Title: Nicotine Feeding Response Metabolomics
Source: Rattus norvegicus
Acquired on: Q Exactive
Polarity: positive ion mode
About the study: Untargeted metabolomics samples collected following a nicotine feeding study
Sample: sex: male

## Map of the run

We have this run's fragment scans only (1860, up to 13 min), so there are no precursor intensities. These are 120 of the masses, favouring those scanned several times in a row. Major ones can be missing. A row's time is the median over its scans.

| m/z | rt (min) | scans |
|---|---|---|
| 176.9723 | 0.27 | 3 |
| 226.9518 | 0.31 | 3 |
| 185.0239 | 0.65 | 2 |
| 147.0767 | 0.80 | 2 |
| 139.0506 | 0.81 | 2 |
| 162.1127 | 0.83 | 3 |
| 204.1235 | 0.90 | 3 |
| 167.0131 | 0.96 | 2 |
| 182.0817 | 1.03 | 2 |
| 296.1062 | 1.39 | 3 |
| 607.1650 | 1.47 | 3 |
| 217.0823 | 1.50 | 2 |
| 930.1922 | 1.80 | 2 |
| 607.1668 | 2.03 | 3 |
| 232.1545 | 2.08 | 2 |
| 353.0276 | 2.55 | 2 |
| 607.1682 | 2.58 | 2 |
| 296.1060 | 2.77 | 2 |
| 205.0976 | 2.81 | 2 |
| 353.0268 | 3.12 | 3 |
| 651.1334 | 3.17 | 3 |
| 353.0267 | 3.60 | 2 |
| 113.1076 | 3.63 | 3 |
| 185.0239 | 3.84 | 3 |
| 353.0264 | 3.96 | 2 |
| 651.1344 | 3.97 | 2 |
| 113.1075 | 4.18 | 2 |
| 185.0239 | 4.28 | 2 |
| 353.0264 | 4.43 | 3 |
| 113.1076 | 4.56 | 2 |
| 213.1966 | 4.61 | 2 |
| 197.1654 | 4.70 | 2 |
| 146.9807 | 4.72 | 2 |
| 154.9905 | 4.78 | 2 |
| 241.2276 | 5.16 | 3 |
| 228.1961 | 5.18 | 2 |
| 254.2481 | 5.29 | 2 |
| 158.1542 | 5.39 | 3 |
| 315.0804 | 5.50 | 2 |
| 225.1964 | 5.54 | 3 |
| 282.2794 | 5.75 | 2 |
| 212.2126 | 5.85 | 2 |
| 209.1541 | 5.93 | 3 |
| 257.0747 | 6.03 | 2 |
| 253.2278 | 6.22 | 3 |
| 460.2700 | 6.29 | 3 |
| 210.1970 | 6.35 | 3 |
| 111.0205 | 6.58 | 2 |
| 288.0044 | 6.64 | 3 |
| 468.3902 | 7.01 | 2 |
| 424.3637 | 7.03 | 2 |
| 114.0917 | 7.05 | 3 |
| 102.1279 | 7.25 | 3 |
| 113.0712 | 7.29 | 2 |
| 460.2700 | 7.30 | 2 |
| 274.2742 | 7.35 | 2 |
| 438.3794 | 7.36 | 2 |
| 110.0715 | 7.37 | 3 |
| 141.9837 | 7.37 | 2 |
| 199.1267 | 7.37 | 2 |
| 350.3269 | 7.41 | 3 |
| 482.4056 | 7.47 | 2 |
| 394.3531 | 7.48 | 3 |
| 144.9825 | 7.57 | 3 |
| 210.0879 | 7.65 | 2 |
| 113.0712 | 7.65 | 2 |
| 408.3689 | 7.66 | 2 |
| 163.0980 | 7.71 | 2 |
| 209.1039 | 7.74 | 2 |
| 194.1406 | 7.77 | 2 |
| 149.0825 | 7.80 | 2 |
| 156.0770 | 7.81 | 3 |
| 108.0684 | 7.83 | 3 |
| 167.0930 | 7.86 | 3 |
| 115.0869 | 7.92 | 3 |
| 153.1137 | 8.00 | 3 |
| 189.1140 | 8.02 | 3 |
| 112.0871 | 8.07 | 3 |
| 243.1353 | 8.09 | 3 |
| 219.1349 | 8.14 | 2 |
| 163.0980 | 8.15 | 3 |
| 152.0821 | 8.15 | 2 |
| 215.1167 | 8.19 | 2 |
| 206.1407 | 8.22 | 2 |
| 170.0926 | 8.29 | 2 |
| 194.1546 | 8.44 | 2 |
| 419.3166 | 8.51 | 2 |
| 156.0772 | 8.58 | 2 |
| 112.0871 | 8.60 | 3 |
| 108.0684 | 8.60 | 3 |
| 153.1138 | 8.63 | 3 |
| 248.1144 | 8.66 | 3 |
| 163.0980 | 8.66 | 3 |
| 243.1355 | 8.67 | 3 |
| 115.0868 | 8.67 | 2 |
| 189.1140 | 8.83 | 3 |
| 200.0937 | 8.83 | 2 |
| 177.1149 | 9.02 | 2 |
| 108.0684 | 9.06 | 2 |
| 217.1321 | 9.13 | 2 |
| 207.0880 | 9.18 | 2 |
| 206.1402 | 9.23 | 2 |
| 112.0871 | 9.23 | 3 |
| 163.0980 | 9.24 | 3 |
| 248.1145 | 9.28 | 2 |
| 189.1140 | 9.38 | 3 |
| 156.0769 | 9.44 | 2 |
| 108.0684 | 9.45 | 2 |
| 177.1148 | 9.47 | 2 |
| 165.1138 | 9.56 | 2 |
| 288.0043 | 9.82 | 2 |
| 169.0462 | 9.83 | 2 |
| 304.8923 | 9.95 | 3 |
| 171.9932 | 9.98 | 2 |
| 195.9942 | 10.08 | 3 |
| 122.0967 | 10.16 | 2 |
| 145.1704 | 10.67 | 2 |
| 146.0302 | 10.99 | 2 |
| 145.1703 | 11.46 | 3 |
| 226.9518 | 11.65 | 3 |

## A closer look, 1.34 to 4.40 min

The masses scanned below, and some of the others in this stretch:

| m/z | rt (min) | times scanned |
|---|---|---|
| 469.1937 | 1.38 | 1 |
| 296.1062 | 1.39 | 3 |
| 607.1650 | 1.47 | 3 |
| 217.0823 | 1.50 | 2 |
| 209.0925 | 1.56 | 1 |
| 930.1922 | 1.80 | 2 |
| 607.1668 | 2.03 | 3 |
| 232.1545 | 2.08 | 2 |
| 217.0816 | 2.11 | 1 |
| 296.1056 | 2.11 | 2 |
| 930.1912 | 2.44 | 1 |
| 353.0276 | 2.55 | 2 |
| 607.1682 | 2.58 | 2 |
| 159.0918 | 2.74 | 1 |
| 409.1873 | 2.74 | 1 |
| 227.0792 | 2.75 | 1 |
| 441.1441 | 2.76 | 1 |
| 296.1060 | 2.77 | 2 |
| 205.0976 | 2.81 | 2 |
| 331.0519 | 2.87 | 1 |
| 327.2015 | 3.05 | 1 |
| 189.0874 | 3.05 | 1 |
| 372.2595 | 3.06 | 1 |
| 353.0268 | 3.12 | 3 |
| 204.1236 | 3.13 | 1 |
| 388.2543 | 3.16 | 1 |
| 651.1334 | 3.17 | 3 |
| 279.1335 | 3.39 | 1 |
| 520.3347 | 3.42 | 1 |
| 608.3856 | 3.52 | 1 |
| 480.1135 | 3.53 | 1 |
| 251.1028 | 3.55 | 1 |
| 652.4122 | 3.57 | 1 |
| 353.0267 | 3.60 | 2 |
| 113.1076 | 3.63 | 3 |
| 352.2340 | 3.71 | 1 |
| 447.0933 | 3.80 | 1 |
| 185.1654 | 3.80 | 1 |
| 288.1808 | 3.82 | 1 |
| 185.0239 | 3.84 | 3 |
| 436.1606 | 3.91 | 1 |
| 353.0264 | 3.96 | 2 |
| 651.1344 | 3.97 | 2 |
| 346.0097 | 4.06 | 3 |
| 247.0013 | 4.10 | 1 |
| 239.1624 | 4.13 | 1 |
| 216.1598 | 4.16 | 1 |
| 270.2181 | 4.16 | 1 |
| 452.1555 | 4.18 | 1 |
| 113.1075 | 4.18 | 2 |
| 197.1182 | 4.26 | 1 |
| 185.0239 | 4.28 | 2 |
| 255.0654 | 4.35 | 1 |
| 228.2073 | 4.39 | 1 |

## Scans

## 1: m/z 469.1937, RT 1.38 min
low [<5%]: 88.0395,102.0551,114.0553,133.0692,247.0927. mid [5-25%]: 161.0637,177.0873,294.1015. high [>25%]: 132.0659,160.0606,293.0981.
Low-mass fragments fit 132.0659 C5H10NO3+. Formula candidates: C20H29N4O9+ 0.22.

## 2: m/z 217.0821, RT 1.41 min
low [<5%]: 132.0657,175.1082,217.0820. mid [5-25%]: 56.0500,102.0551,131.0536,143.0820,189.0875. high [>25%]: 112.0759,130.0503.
The ion is C8H13N2O5+. Class: Carboxylic acids and derivatives.
Fragment ions:
  217.0820 = C8H13N2O5+ precursor
  189.0875 = C7H13N2O4+ (loss of CO)
  143.0820 = C6H11N2O2+ (loss of C2H2O3)
  130.0503 = C5H8NO3+ (loss of C3H5NO2)
  112.0759 = C6H10NO+
  102.0551 = C4H8NO2+
  56.0500 = C3H6N+

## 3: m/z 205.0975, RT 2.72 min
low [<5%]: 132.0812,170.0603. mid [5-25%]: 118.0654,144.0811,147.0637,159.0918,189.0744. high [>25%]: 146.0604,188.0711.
Putatively Tryptophan (C11H12N2O2, [M+H]+): NC(Cc1c[nH]c2ccccc12)C(=O)O Ambiguous: O=C(O)CNCc1c[nH]c2ccccc12 fits too.
Fragment ions:
  188.0711 = C11H10NO2+ (loss of NH3)
  170.0603 = C11H8NO+ (loss of H2O + NH3)
  159.0918 = C10H11N2+ (loss of CH2O2)
  146.0604 = C9H8NO+ (loss of C2H5NO)
  144.0811 = C10H10N+ (loss of CH3NO2)
  132.0812 = C9H10N+ (loss of C2H3NO2)
  118.0654 = C8H8N+ (loss of C3H5NO2)

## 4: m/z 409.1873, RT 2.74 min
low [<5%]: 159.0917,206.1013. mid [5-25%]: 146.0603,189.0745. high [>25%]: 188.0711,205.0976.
Comes out with scan 3, and together they fit one molecule, C11H12N2O2, as [M+H]+ there and [2M+H]+ here. That would make the ion C22H25N4O4+.
Fragment ions:
  205.0976 = C11H13N2O2+
  188.0711 = C11H10NO2+
  146.0603 = C9H8NO+

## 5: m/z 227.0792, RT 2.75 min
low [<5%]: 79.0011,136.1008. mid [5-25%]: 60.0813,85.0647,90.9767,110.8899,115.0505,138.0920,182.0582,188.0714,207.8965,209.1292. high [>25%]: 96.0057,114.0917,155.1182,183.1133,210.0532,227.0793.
Elutes with scan 3, and together they fit one molecule, C11H12N2O2, as [M+H]+ there and [M+Na]+ here. The ion is then C11H12N2NaO2+.

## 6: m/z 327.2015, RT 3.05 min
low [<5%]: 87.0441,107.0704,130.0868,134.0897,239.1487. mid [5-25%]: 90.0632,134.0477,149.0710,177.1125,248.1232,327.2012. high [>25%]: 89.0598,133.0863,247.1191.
[M+H]+ of C14H30O8: heptaethylene glycol, OCCOCCOCCOCCOCCOCCOCCO. Class: Organooxygen compounds.
Structure candidates for C14H30O8 [M+H]+, most likely first:
  heptaethylene glycol, OCCOCCOCCOCCOCCOCCOCCO: 96%
  something else: 4%
Fragment ions:
  327.2012 = C14H31O8+ precursor
  247.1191 = C11H19O6+
  177.1125 = C8H17O4+ (*CCOCCOCCOCCO)
  133.0863 = C6H13O3+ (*CCOCCOCCO)
  89.0598 = C4H9O2+ (*CCOCCO)

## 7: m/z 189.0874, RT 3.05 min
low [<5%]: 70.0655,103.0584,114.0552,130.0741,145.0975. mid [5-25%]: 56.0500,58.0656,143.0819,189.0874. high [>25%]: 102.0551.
Tentatively 2-[3-(carboxymethyl)imidazolidin-1-yl]acetic acid, O=C(O)CN1CCN(CC(=O)O)C1 (C7H12N2O4, [M+H]+). Class: Carboxylic acids and derivatives.
Structure candidates for C7H12N2O4 [M+H]+, most likely first:
  2-[3-(carboxymethyl)imidazolidin-1-yl]acetic acid, O=C(O)CN1CCN(CC(=O)O)C1: 63%
  something else: 37%
Fragment ions:
  189.0874 = C7H13N2O4+ precursor
  143.0819 = C6H11N2O2+ (loss of CH2O2)
  102.0551 = C4H8NO2+ (loss of C3H5NO2)
  58.0656 = C3H8N+
  56.0500 = C3H6N+

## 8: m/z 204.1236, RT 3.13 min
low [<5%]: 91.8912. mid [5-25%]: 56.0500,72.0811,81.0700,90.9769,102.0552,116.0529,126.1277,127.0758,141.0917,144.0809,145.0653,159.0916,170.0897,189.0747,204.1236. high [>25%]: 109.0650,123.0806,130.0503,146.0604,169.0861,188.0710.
The ion is C9H18NO4+.
Fragment ions:
  204.1236 = C9H18NO4+ precursor
  169.0861 = C9H13O3+ (loss of H2O + NH3)
  141.0917 = C8H13O2+ (loss of CH5NO2)
  130.0503 = C5H8NO3+ (loss of C4H10O)
  127.0758 = C7H11O2+ (loss of C2H7NO2)
  126.1277 = C8H16N+ (loss of CH2O4)
  123.0806 = C8H11O+
  109.0650 = C7H9O+
  102.0552 = C4H8NO2+
  81.0700 = C6H9+
  72.0811 = C4H10N+
  56.0500 = C3H6N+

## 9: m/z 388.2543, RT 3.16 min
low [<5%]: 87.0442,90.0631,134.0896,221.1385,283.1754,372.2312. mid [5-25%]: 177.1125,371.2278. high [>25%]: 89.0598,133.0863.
[M+NH4]+ of C16H34O9: Octaethylene glycol, OCCOCCOCCOCCOCCOCCOCCOCCO. Class: Organooxygen compounds.
Structure candidates for C16H34O9 [M+NH4]+, most likely first:
  Octaethylene glycol, OCCOCCOCCOCCOCCOCCOCCOCCO: 90%
  something else: 10%
Fragment ions:
  371.2278 = C16H35O9+ (loss of NH3)
  177.1125 = C8H17O4+ (*CCOCCOCCOCCO)
  133.0863 = C6H13O3+ (*CCOCCOCCO)
  89.0598 = C4H9O2+ (*CCOCCO)

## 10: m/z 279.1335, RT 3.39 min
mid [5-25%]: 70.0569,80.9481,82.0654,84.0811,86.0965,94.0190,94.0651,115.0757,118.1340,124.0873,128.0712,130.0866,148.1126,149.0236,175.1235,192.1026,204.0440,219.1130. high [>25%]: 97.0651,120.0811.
Low-mass fragments fit 148.1126 C10H14N+, 130.0866 C6H12NO2+, 128.0712 C6H10NO2+, 124.0873 C6H10N3+, 120.0811 C8H10N+, 118.1340 C5H16N3+, 115.0757 C6H11O2+, 97.0651 C6H9O+, 94.0651 C6H8N+, 86.0965 C5H12N+, 84.0811 C5H10N+, 82.0654 C5H8N+.

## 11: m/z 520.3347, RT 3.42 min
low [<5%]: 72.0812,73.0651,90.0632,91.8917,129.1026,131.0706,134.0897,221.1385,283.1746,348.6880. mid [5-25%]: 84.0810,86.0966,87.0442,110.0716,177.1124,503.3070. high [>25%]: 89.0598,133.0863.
The ion is C22H50NO12+. Class: Organooxygen compounds.
Fragment ions:
  503.3070 = C22H47O12+ (loss of NH3)
  177.1124 = C8H17O4+
  133.0863 = C6H13O3+
  89.0598 = C4H9O2+
  87.0442 = C4H7O2+

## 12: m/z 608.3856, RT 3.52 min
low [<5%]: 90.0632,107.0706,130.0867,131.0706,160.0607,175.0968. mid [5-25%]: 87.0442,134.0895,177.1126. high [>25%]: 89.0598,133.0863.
[M+NH4]+ of C26H54O14. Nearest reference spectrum HO-PEG13-OH, OCCOCCOCCOCCOCCOCCOCCOCCOCCOCCOCCOCCOCCO; the fit is partial, so an isomer is as likely.
Fragment ions:
  177.1126 = C8H17O4+
  133.0863 = C6H13O3+
  89.0598 = C4H9O2+
  87.0442 = C4H7O2+

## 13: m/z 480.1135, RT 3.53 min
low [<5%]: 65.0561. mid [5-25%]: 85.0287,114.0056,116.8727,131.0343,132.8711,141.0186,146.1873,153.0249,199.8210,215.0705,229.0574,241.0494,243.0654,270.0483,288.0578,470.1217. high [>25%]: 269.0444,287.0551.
Ion C21H22NO12+, likely [M+NH4]+ of C21H18O12; structure open.
Fragment ions:
  287.0551 = C15H11O6+
  269.0444 = C15H9O5+
  243.0654 = C14H11O4+
  241.0494 = C14H9O4+
  215.0705 = C13H11O3+
  141.0186 = C6H5O4+
  131.0343 = C5H7O4+
  85.0287 = C4H5O2+

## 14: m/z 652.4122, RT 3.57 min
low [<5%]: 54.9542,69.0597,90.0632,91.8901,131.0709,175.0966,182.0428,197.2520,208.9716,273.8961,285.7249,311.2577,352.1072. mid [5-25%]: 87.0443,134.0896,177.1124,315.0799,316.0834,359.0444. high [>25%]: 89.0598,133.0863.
The ion is C28H62NO15+. Class: Organooxygen compounds.
Fragment ions:
  177.1124 = C8H17O4+
  133.0863 = C6H13O3+
  89.0598 = C4H9O2+
  87.0443 = C4H7O2+

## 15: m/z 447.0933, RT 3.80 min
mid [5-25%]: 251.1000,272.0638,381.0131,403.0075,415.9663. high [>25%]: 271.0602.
Likely apigenin-7-O-glucuronide, O=C(O)C1OC(Oc2cc(O)c3c(=O)cc(-c4ccc(O)cc4)oc3c2)C(O)C(O)C1O or a close isomer (C21H18O11, [M+H]+). Class: Flavonoids.
Structure candidates for C21H18O11 [M+H]+, most likely first:
  apigenin-7-O-glucuronide, O=C(O)C1OC(Oc2cc(O)c3c(=O)cc(-c4ccc(O)cc4)oc3c2)C(O)C(O)C1O: 28%
  baicalin, O=C(O)C1OC(Oc2cc3oc(-c4ccccc4)cc(=O)c3c(O)c2O)C(O)C(O)C1O: 5%
  something else: 67%
Fragment ions:
  271.0602 = C15H11O5+

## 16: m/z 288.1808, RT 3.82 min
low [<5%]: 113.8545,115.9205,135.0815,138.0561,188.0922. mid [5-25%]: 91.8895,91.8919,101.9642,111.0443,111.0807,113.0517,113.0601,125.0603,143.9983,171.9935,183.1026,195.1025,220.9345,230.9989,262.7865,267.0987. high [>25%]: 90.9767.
Ion formula probably C14H26NO5+. This ion alone may not settle the call. Some main peaks are unassigned, so the spectrum may be mixed.

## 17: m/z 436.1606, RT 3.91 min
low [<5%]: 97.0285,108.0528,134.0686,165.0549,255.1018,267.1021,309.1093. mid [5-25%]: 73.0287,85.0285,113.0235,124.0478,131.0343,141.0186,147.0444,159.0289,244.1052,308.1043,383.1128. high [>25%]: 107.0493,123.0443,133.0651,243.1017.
Ion C21H26NO9+, likely [M+NH4]+ of C21H22O9; structure open. Class: Isoflavonoids.
Structure candidates for C21H22O9 [M+NH4]+, most likely first:
  Equol 7-O-glucuronide, O=C(O)C1OC(Oc2ccc3c(c2)OCC(c2ccc(O)cc2)C3)C(O)C(O)C1O: 27%
  Equol 4'-O-glucuronide, O=C(O)C1OC(Oc2ccc(C3COc4cc(O)ccc4C3)cc2)C(O)C(O)C1O: 9%
  something else: 64%
Fragment ions:
  383.1128 = C21H19O7+ (loss of 2 H2O + NH3)
  308.1043 = C19H16O4+•
  267.1021 = C17H15O3+
  243.1017 = C15H15O3+
  165.0549 = C9H9O3+
  159.0289 = C6H7O5+
  147.0444 = C9H7O2+
  141.0186 = C6H5O4+
  133.0651 = C9H9O+
  131.0343 = C5H7O4+
  123.0443 = C7H7O2+
  113.0235 = C5H5O3+
  107.0493 = C7H7O+
  85.0285 = C4H5O2+
  73.0287 = C3H5O2+

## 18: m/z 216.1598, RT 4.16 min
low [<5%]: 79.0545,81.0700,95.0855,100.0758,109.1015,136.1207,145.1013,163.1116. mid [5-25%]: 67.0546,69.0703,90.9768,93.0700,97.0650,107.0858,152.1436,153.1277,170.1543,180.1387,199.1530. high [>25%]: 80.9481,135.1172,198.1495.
Ion C11H22NO3+, likely [M+H]+ of C11H21NO3; structure open.
Structure candidates for C11H21NO3 [M+H]+, most likely first:
  11-amino-11-oxoundecanoic acid, NC(=O)CCCCCCCCCC(=O)O (in silico): 17%
  something else: 83%
Fragment ions:
  198.1495 = C11H20NO2+ (loss of H2O)
  180.1387 = C11H18NO+ (loss of 2 H2O)
  170.1543 = C10H20NO+ (loss of CH2O2)
  153.1277 = C10H17O+ (loss of CH5NO2)
  152.1436 = C10H18N+ (loss of CH2O2 + H2O)
  145.1013 = C11H13+
  135.1172 = C10H15+
  109.1015 = C8H13+
  107.0858 = C8H11+
  100.0758 = C5H10NO+
  97.0650 = C6H9O+
  95.0855 = C7H11+
  93.0700 = C7H9+
  81.0700 = C6H9+
  79.0545 = C6H7+
  69.0703 = C5H9+
  67.0546 = C5H7+

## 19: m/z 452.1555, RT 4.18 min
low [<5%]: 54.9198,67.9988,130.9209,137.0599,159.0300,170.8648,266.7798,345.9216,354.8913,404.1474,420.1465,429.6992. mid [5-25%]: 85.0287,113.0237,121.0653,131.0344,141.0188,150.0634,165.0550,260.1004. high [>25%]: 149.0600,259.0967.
Ion C21H26NO10+, likely [M+NH4]+ of C21H22O10; structure open.
Structure candidates for C21H22O10 [M+NH4]+, most likely first:
  CC(C(=O)c1ccc(OC2OC(C(=O)O)C(O)C(O)C2O)cc1O)c1ccc(O)cc1: 16%
  O=C(CCc1ccccc1O)c1cc(O)ccc1OC1OC(C(=O)O)C(O)C(O)C1O: 5%
  O=C(CCc1ccccc1O)c1cc(OC2OC(C(=O)O)C(O)C(O)C2O)ccc1O: 4%
  something else: 75%
Fragment ions:
  259.0967 = C15H15O4+
  165.0550 = C9H9O3+
  149.0600 = C9H9O2+
  141.0188 = C6H5O4+
  137.0599 = C8H9O2+
  131.0344 = C5H7O4+
  121.0653 = C8H9O+
  113.0237 = C5H5O3+
  85.0287 = C4H5O2+

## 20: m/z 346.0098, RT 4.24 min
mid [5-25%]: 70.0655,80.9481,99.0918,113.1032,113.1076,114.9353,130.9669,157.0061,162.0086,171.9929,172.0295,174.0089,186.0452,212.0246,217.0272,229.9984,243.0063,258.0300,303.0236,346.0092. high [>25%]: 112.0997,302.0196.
Mass differences fit CO2 to 302.0196. Low-mass fragments fit 113.1076 C6H13N2+, 99.0918 C5H11N2+, 70.0655 C4H8N+.

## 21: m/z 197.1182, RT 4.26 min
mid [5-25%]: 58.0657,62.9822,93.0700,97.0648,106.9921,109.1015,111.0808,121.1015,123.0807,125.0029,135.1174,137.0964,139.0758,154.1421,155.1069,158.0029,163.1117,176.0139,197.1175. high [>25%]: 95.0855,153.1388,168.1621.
Ion C11H17O3+, likely [M+H]+ of C11H16O3; structure open. Some main peaks are unassigned, so the spectrum may be mixed.

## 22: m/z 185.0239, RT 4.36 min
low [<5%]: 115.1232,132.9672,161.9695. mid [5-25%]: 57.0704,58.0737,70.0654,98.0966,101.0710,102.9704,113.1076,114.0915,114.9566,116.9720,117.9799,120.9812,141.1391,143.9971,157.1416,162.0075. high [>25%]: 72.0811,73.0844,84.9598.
Likely inorganic or metal-containing ion. A better scan would help confirm this.

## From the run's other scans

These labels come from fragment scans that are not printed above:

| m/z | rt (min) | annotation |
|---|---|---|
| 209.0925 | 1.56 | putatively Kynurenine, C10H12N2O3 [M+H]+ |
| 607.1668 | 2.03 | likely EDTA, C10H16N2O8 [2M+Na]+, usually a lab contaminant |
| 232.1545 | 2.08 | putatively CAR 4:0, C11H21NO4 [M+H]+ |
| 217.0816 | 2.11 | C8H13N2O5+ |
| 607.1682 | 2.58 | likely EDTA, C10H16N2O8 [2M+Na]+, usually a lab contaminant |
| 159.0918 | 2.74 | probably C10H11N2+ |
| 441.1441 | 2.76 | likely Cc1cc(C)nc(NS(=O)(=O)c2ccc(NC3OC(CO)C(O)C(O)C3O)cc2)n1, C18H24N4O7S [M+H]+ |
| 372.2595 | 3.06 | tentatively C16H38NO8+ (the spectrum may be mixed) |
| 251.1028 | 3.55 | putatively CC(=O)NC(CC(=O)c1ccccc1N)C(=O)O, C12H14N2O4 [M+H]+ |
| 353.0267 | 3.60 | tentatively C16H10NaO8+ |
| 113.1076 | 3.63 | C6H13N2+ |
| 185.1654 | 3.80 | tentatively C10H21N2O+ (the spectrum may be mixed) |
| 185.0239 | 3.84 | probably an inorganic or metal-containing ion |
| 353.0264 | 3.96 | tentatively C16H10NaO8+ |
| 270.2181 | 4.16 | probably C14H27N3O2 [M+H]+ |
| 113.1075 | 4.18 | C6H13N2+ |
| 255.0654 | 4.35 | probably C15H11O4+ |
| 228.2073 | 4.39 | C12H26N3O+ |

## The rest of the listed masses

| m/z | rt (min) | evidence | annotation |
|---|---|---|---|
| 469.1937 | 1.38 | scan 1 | not assigned |
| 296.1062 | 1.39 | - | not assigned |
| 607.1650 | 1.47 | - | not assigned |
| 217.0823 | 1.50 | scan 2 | C8H13N2O5+ |
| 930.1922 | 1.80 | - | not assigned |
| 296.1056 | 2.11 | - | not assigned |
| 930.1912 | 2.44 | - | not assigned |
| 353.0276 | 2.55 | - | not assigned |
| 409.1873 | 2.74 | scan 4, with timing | probably [2M+H]+ of the molecule that gives 205.0976 (putatively Tryptophan or an isomer) |
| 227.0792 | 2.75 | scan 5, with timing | probably [M+Na]+ of the molecule that gives 205.0976 (putatively Tryptophan or an isomer) |
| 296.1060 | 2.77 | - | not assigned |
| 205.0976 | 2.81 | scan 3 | putatively Tryptophan or an isomer, C11H12N2O2 [M+H]+ |
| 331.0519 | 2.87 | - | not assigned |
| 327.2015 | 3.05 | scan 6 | heptaethylene glycol, C14H30O8 [M+H]+, usually a lab contaminant |
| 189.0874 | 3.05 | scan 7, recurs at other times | tentatively 2-[3-(carboxymethyl)imidazolidin-1-yl]acetic acid, C7H12N2O4 [M+H]+ (perhaps background, or a peak's tail) |
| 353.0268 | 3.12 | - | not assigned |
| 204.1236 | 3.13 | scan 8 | C9H18NO4+ |
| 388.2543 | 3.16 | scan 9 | Octaethylene glycol, C16H34O9 [M+NH4]+, usually a lab contaminant |
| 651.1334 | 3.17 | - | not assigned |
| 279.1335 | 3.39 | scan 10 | not assigned |
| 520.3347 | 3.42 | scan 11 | C22H50NO12+ |
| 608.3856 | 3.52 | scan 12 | tentatively HO-PEG13-OH or an isomer, C26H54O14 [M+NH4]+, usually a lab contaminant |
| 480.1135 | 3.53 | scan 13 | probably C21H18O12 [M+NH4]+ |
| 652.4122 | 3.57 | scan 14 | C28H62NO15+ |
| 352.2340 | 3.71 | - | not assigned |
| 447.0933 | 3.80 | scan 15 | likely apigenin-7-O-glucuronide or an isomer, C21H18O11 [M+H]+ |
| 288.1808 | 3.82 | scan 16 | tentatively C14H26NO5+ (the spectrum may be mixed) |
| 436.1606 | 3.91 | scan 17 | probably C21H22O9 [M+NH4]+ |
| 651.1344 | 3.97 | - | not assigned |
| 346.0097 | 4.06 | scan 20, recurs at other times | not assigned (perhaps background, or a peak's tail) |
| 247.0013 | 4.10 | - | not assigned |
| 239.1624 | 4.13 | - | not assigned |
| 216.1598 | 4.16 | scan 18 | probably C11H21NO3 [M+H]+ |
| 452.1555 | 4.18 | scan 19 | probably C21H22O10 [M+NH4]+ |
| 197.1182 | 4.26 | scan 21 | probably C11H16O3 [M+H]+ (the spectrum may be mixed) |
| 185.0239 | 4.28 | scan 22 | probably an inorganic or metal-containing ion |

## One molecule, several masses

- At 2.81 min, 3 masses probably come from one molecule, putatively Tryptophan or an isomer (C11H12N2O2): 205.0976 [M+H]+, 227.0792 [M+Na]+ and 409.1873 [2M+H]+.